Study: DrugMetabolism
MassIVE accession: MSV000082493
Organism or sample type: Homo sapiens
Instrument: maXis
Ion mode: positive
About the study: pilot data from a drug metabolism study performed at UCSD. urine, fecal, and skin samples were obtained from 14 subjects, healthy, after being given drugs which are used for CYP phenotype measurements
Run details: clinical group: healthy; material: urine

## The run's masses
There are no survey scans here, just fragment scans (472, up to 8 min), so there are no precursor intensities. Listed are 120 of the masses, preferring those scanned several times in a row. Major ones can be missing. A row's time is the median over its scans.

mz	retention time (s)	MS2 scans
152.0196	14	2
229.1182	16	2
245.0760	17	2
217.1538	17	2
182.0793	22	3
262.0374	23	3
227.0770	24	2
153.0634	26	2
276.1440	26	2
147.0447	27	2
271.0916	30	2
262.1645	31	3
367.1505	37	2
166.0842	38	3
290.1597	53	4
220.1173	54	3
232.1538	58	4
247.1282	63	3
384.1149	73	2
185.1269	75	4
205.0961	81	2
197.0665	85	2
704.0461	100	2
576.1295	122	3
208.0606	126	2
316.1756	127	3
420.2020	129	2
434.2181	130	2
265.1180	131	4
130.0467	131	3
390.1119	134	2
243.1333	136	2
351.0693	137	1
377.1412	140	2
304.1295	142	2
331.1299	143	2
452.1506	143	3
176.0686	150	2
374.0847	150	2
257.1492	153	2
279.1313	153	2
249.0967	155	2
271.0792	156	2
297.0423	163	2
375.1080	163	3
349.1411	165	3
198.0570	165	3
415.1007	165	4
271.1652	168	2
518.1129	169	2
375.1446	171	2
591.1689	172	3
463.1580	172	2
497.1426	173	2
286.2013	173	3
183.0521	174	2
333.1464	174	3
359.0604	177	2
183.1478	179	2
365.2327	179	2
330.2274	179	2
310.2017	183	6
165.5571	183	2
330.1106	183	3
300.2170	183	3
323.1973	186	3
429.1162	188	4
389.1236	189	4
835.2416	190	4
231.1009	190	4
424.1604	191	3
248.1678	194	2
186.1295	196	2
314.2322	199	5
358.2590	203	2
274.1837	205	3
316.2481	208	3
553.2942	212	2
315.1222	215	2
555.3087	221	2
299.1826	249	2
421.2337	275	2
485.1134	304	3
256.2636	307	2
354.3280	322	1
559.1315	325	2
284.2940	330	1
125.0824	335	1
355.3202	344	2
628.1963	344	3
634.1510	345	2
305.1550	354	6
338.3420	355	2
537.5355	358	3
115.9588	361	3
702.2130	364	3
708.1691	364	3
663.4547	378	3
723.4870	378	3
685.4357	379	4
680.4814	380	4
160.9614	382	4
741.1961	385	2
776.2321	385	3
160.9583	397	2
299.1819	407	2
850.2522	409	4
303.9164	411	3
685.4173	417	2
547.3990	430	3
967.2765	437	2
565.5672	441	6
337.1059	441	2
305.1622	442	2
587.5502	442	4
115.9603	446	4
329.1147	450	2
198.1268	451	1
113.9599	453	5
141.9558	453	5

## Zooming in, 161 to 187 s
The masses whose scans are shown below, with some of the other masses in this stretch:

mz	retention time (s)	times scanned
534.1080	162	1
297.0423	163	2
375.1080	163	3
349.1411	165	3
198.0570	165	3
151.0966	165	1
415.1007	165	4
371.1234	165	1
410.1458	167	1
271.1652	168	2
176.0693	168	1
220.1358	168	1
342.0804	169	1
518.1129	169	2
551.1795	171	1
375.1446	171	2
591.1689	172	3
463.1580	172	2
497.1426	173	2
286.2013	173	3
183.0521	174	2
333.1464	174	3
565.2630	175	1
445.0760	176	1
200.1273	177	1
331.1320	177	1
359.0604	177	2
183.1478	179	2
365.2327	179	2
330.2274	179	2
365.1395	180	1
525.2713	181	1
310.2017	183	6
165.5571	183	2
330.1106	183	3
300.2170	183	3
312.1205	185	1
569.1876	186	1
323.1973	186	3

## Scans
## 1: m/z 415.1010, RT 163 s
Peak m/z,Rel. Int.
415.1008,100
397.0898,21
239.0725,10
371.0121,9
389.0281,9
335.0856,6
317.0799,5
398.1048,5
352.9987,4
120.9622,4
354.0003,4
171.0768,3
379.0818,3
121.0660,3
Ion formula C19H20NaO9+; adduct and structure open. This ion alone may not settle the call.

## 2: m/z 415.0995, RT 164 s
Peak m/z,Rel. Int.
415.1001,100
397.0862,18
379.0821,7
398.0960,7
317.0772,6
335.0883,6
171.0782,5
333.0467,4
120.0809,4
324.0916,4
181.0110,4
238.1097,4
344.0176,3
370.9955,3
Mass differences fit H2O to 397.0862. By mass alone: 120.0809 C8H10N+.

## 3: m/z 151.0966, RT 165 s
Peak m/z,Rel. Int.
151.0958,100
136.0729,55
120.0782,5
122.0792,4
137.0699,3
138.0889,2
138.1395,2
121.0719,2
Ion formula probably C6H15O4+.
Structure candidates for C6H14O4 [M+H]+, most likely first:
- Triethylene glycol, OCCOCCOCCO, p=0.14
- 4-(hydroxymethyl)pentane-1,2,5-triol, OCC(O)CC(CO)CO, p=0.05
- none of these, p=0.81

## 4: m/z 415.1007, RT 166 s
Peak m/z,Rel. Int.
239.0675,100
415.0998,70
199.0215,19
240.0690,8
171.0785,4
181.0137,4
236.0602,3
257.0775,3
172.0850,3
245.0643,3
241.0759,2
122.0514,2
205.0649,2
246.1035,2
Ion C19H20NaO9+, likely [M+Na]+ of C19H20O9; structure open. This ion alone may not settle the call.
Peak formulas, by exact mass:
- 239.0675 = C13H12NaO3+
- 415.0998 = precursor

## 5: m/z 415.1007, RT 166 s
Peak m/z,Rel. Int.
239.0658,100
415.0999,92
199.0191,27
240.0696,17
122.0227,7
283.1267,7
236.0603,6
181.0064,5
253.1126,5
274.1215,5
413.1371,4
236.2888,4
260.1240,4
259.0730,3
Ion C19H20NaO9+, likely [M+Na]+ of C19H20O9; structure open. This ion alone may not settle the call.
Peak formulas, by exact mass:
- 199.0191 = C6H8NaO6+
- 239.0658 = C13H12NaO3+
- 283.1267 = C16H20NaO3+
- 415.0999 = precursor

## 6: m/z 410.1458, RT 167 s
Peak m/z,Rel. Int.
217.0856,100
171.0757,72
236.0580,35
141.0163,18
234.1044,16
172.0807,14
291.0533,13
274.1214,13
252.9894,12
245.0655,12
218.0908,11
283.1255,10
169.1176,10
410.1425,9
Appears at about the same time as scan 4, and together they fit one molecule, C19H20O9, as [M+Na]+ there and [M+NH4]+ here. That would make the ion C19H24NO9+.
Peak formulas, by exact mass:
- 141.0163 = C6H5O4+
- 217.0856 = C13H13O3+
- 245.0655 = C10H13O7+
- 410.1425 = precursor

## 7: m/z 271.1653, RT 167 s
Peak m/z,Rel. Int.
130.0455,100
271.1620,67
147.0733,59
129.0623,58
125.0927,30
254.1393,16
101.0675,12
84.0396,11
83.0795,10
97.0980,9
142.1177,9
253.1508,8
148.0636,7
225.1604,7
Ion formula C13H23N2O4+; adduct and structure open. This scan alone may not settle the call. Much of the strong signal is not assigned to this ion.

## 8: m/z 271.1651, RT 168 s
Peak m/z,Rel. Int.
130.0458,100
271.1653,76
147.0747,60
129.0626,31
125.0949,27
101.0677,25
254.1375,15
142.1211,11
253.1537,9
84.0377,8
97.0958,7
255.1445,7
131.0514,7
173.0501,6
Ion formula C13H23N2O4+; adduct and structure open. This scan alone may not settle the call.

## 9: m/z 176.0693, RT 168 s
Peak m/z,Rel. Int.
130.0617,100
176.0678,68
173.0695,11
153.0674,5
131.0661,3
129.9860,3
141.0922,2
Ion formula C10H10NO2+; adduct and structure open. This scan alone may not settle the call.

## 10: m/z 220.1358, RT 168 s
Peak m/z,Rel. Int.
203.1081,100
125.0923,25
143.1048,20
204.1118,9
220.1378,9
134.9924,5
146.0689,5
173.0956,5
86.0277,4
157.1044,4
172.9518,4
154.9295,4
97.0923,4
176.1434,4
Ion formula probably C10H22NO2S+. This ion alone may not settle the call.
Peak formulas, by exact mass:
- 143.1048 = C8H15O2+ (C2H7NS lost)
- 157.1044 = C9H17S+ (CH5NO2 lost)
- 203.1081 = C10H19O2S+ (NH3 lost)
- 220.1378 = precursor

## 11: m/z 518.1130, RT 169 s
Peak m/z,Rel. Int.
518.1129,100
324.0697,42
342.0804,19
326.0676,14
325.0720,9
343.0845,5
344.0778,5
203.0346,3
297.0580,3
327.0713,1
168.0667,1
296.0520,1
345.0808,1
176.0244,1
Tentatively 1-hydroxymidazolam beta-glucuronide, O=C(O)C1OC(OCc2ncc3n2-c2ccc(Cl)cc2C(c2ccccc2F)=NC3)C(O)C(O)C1O or a related isomer (C24H21ClFN3O7, [M+H]+).
Peak formulas, by exact mass:
- 297.0580 = C17H11ClFN2+
- 342.0804 = C18H14ClFN3O+
- 518.1129 = precursor

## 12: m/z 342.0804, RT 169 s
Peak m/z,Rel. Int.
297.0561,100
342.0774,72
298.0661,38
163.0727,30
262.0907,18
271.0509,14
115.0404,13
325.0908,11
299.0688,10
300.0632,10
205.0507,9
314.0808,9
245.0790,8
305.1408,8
Tentatively 4-hydroxymidazolam, Cc1ncc2n1-c1ccc(Cl)cc1C(c1ccccc1F)=NC2O (C18H13ClFN3O, [M+H]+). Likely class: Benzodiazepines.
Peak formulas, by exact mass:
- 297.0561 = C17H11ClFN2+ (CH3NO lost)
- 314.0808 = C17H14ClFN3+ (CO lost)
- 342.0774 = precursor
Structure candidates for C18H13ClFN3O [M+H]+, most likely first:
- 4-hydroxymidazolam, Cc1ncc2n1-c1ccc(Cl)cc1C(c1ccccc1F)=NC2O, p=0.55
- none of these, p=0.45

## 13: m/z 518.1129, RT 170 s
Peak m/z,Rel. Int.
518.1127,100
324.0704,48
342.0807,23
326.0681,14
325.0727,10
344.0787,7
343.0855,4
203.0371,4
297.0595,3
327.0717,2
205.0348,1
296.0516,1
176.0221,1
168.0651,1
Ion formula C24H22ClFN3O7+; adduct and structure open.

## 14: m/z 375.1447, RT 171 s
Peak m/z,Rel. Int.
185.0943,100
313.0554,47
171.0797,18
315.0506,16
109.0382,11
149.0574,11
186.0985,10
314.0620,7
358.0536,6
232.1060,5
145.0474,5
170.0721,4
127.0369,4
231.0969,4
Ion formula probably C20H23O7+.
Peak formulas, by exact mass:
- 145.0474 = C6H9O4+
- 149.0574 = C9H9O2+
- 171.0797 = C12H11O+
- 185.0943 = C13H13O+

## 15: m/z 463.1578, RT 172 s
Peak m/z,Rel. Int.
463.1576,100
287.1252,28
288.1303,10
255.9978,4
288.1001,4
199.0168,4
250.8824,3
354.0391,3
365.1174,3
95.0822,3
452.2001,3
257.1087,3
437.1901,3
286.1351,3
Ion formula probably C21H28NaO10+.
Peak formulas, by exact mass:
- 287.1252 = C15H20NaO4+
- 365.1174 = C16H22NaO8+ (C5H6O2 lost)
- 463.1576 = precursor

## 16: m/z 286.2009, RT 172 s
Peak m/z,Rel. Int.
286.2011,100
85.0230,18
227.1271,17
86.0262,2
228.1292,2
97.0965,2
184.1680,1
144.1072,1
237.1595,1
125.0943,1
Ion formula C15H28NO4+; adduct and structure open. This scan alone may not settle the call.

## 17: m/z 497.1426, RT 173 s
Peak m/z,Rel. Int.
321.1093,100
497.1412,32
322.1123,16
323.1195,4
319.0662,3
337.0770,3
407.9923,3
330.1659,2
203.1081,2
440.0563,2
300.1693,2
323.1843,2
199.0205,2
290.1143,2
Ion C24H26NaO10+, likely [M+Na]+ of C24H26O10; structure open. This ion alone may not settle the call.
Peak formulas, by exact mass:
- 321.1093 = C18H18NaO4+
- 497.1412 = precursor

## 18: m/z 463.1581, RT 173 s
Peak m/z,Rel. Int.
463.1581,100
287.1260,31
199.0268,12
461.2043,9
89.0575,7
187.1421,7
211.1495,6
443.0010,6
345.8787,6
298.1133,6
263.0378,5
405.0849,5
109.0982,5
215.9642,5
Ion formula probably C21H28NaO10+. This scan alone may not settle the call.

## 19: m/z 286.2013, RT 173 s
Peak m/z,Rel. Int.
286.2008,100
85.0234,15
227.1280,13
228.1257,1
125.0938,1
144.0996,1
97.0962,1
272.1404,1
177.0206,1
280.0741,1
Ion formula C15H28NO4+; adduct and structure open. This scan alone may not settle the call.

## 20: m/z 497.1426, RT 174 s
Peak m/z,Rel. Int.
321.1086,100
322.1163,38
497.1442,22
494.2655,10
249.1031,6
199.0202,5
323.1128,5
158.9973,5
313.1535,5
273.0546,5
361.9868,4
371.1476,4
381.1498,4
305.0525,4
Ion C24H26NaO10+, likely [M+Na]+ of C24H26O10; structure open. This ion alone may not settle the call.
Peak formulas, by exact mass:
- 199.0202 = C6H8NaO6+
- 313.1535 = C21H22NaO+
- 321.1086 = C18H18NaO4+
- 323.1128 = C16H19O7+
- 497.1442 = precursor

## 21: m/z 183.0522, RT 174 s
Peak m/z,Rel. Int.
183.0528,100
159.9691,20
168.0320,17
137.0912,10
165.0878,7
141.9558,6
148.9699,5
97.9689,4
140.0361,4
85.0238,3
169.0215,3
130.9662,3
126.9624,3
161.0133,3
Reads as inorganic or metal-containing ion. This scan alone may not settle the call.

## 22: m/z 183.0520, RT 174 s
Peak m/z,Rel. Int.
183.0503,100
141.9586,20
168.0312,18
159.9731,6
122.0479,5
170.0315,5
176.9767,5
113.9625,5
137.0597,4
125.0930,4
Reads as inorganic or metal-containing ion. This scan alone may not settle the call.

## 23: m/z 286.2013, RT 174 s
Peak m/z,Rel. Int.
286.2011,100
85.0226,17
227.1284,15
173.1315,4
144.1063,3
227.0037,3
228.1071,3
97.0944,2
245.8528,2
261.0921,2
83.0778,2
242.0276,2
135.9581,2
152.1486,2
Ion formula C15H28NO4+; adduct and structure open. This scan alone may not settle the call.

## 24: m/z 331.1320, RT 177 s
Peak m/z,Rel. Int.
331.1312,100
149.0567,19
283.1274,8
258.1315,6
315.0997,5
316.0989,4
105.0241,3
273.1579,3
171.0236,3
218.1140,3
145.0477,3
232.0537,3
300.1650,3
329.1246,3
Mass differences fit CH4S to 283.1274.

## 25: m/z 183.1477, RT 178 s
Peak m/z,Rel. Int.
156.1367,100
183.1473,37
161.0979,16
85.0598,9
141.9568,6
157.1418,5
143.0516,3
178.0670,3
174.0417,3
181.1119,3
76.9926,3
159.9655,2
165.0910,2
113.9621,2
Ion C10H19N2O+, likely [M+H]+ of C10H18N2O; structure open. This scan alone may not settle the call.
Peak formulas, by exact mass:
- 156.1367 = C9H18NO+ (HCN lost)
- 183.1473 = precursor

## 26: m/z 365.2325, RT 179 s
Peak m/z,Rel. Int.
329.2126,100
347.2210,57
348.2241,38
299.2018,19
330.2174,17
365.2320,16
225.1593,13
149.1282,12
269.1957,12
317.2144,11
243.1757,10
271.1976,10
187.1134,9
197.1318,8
Ion C21H33O5+, likely [M+H]+ of C21H32O5; structure open.
Peak formulas, by exact mass:
- 197.1318 = C15H17+
- 243.1757 = C17H23O+
- 299.2018 = C20H27O2+
- 329.2126 = C21H29O3+ (2 H2O lost)
- 347.2210 = C21H31O4+ (H2O lost)
- 365.2320 = precursor
Structure candidates for C21H32O5 [M+H]+, most likely first:
- Tetrahydrocortisone, CC12CCC(O)CC1CCC1C2C(=O)CC2(C)C1CCC2(O)C(=O)CO, p=0.22
- none of these, p=0.78

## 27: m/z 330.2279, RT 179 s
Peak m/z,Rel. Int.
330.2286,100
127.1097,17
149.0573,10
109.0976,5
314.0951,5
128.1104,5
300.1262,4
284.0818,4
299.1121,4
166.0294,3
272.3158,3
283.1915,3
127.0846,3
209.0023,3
Ion formula C17H32NO5+; adduct and structure open. This scan alone may not settle the call.

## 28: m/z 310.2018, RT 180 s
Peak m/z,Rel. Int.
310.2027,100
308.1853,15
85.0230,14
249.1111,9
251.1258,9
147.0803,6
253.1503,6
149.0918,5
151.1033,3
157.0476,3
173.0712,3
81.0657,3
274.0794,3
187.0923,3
Ion formula C17H28NO4+; adduct and structure open. This scan alone may not settle the call.

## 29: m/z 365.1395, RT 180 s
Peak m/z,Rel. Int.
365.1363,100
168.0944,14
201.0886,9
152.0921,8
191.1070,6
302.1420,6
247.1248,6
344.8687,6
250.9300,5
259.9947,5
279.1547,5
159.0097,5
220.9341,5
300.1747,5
Ion formula probably C20H22NaO5+. This ion alone may not settle the call.

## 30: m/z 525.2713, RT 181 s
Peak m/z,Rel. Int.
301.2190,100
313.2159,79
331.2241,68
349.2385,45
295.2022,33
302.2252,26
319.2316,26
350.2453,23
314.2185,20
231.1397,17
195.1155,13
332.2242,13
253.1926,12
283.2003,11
Ion formula probably C27H41O10+.
Peak formulas, by exact mass:
- 195.1155 = C15H15+
- 253.1926 = C19H25+
- 295.2022 = C21H27O+
- 313.2159 = C21H29O2+
- 331.2241 = C21H31O3+
- 349.2385 = C21H33O4+

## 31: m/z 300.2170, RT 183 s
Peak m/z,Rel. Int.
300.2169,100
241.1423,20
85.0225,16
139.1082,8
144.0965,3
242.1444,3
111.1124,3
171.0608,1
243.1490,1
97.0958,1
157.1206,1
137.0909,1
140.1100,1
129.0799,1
Ion formula probably C16H30NO4+. This scan alone may not settle the call.

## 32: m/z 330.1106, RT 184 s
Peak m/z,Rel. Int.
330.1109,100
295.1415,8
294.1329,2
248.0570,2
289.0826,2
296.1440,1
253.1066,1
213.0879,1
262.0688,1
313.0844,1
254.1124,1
Ion formula probably C16H17ClN5O+.
Peak formulas, by exact mass:
- 248.0570 = C12H11ClN3O+ (C4H6N2 lost)
- 253.1066 = C14H13N4O+ (C2H4ClN lost)
- 289.0826 = C14H14ClN4O+ (C2H3N lost)
- 294.1329 = C16H16N5O+ (HCl lost)
- 313.0844 = C16H14ClN4O+ (NH3 lost)
- 330.1109 = precursor

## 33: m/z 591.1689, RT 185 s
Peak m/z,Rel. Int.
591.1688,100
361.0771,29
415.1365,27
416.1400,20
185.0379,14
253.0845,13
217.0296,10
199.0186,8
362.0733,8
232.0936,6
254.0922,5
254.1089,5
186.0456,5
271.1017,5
Ion formula probably C26H32NaO14+.
Peak formulas, by exact mass:
- 271.1017 = C9H19O9+
- 361.0771 = C14H17O11+
- 591.1688 = precursor

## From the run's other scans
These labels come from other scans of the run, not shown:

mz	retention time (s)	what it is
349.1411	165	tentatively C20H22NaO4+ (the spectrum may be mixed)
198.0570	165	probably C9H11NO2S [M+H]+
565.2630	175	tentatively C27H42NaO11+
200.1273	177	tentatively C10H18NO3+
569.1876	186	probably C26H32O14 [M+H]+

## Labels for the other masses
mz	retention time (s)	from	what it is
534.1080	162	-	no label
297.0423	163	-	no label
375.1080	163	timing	probably [M+H-H2O]+ of the molecule that gives 410.1458 (C19H20O9)
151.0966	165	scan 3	tentatively C6H15O4+
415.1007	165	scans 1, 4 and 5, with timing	probably [M+Na]+ of the molecule that gives 410.1458 (C19H20O9)
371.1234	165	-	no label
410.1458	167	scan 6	probably C19H20O9 [M+NH4]+
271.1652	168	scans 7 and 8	probably C13H23N2O4+ (the spectrum may be mixed)
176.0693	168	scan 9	probably C10H10NO2+
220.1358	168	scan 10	tentatively C10H22NO2S+
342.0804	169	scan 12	tentatively 4-hydroxymidazolam, C18H13ClFN3O [M+H]+
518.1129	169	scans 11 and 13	tentatively 1-hydroxymidazolam beta-glucuronide or an isomer, C24H21ClFN3O7 [M+H]+
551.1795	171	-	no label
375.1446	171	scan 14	tentatively C20H23O7+
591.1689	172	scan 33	tentatively C26H32NaO14+
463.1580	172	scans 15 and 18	tentatively C21H28NaO10+
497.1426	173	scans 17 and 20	probably C24H26O10 [M+Na]+
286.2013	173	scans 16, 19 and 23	probably C15H28NO4+
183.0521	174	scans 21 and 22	probably an inorganic or metal-containing ion
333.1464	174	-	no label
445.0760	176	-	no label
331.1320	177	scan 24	no label
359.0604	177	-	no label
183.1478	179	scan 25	probably C10H18N2O [M+H]+
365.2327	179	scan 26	probably C21H32O5 [M+H]+
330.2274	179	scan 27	probably C17H32NO5+
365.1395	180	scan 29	tentatively C20H22NaO5+
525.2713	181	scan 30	tentatively C27H41O10+
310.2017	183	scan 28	probably C17H28NO4+
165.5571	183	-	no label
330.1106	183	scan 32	tentatively C16H17ClN5O+
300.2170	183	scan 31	tentatively C16H30NO4+
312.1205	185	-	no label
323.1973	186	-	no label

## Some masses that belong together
- At 167 s, 3 masses probably come from one molecule, C19H20O9: 410.1458 [M+NH4]+, 415.1007 [M+Na]+ and 375.1080 [M+H-H2O]+.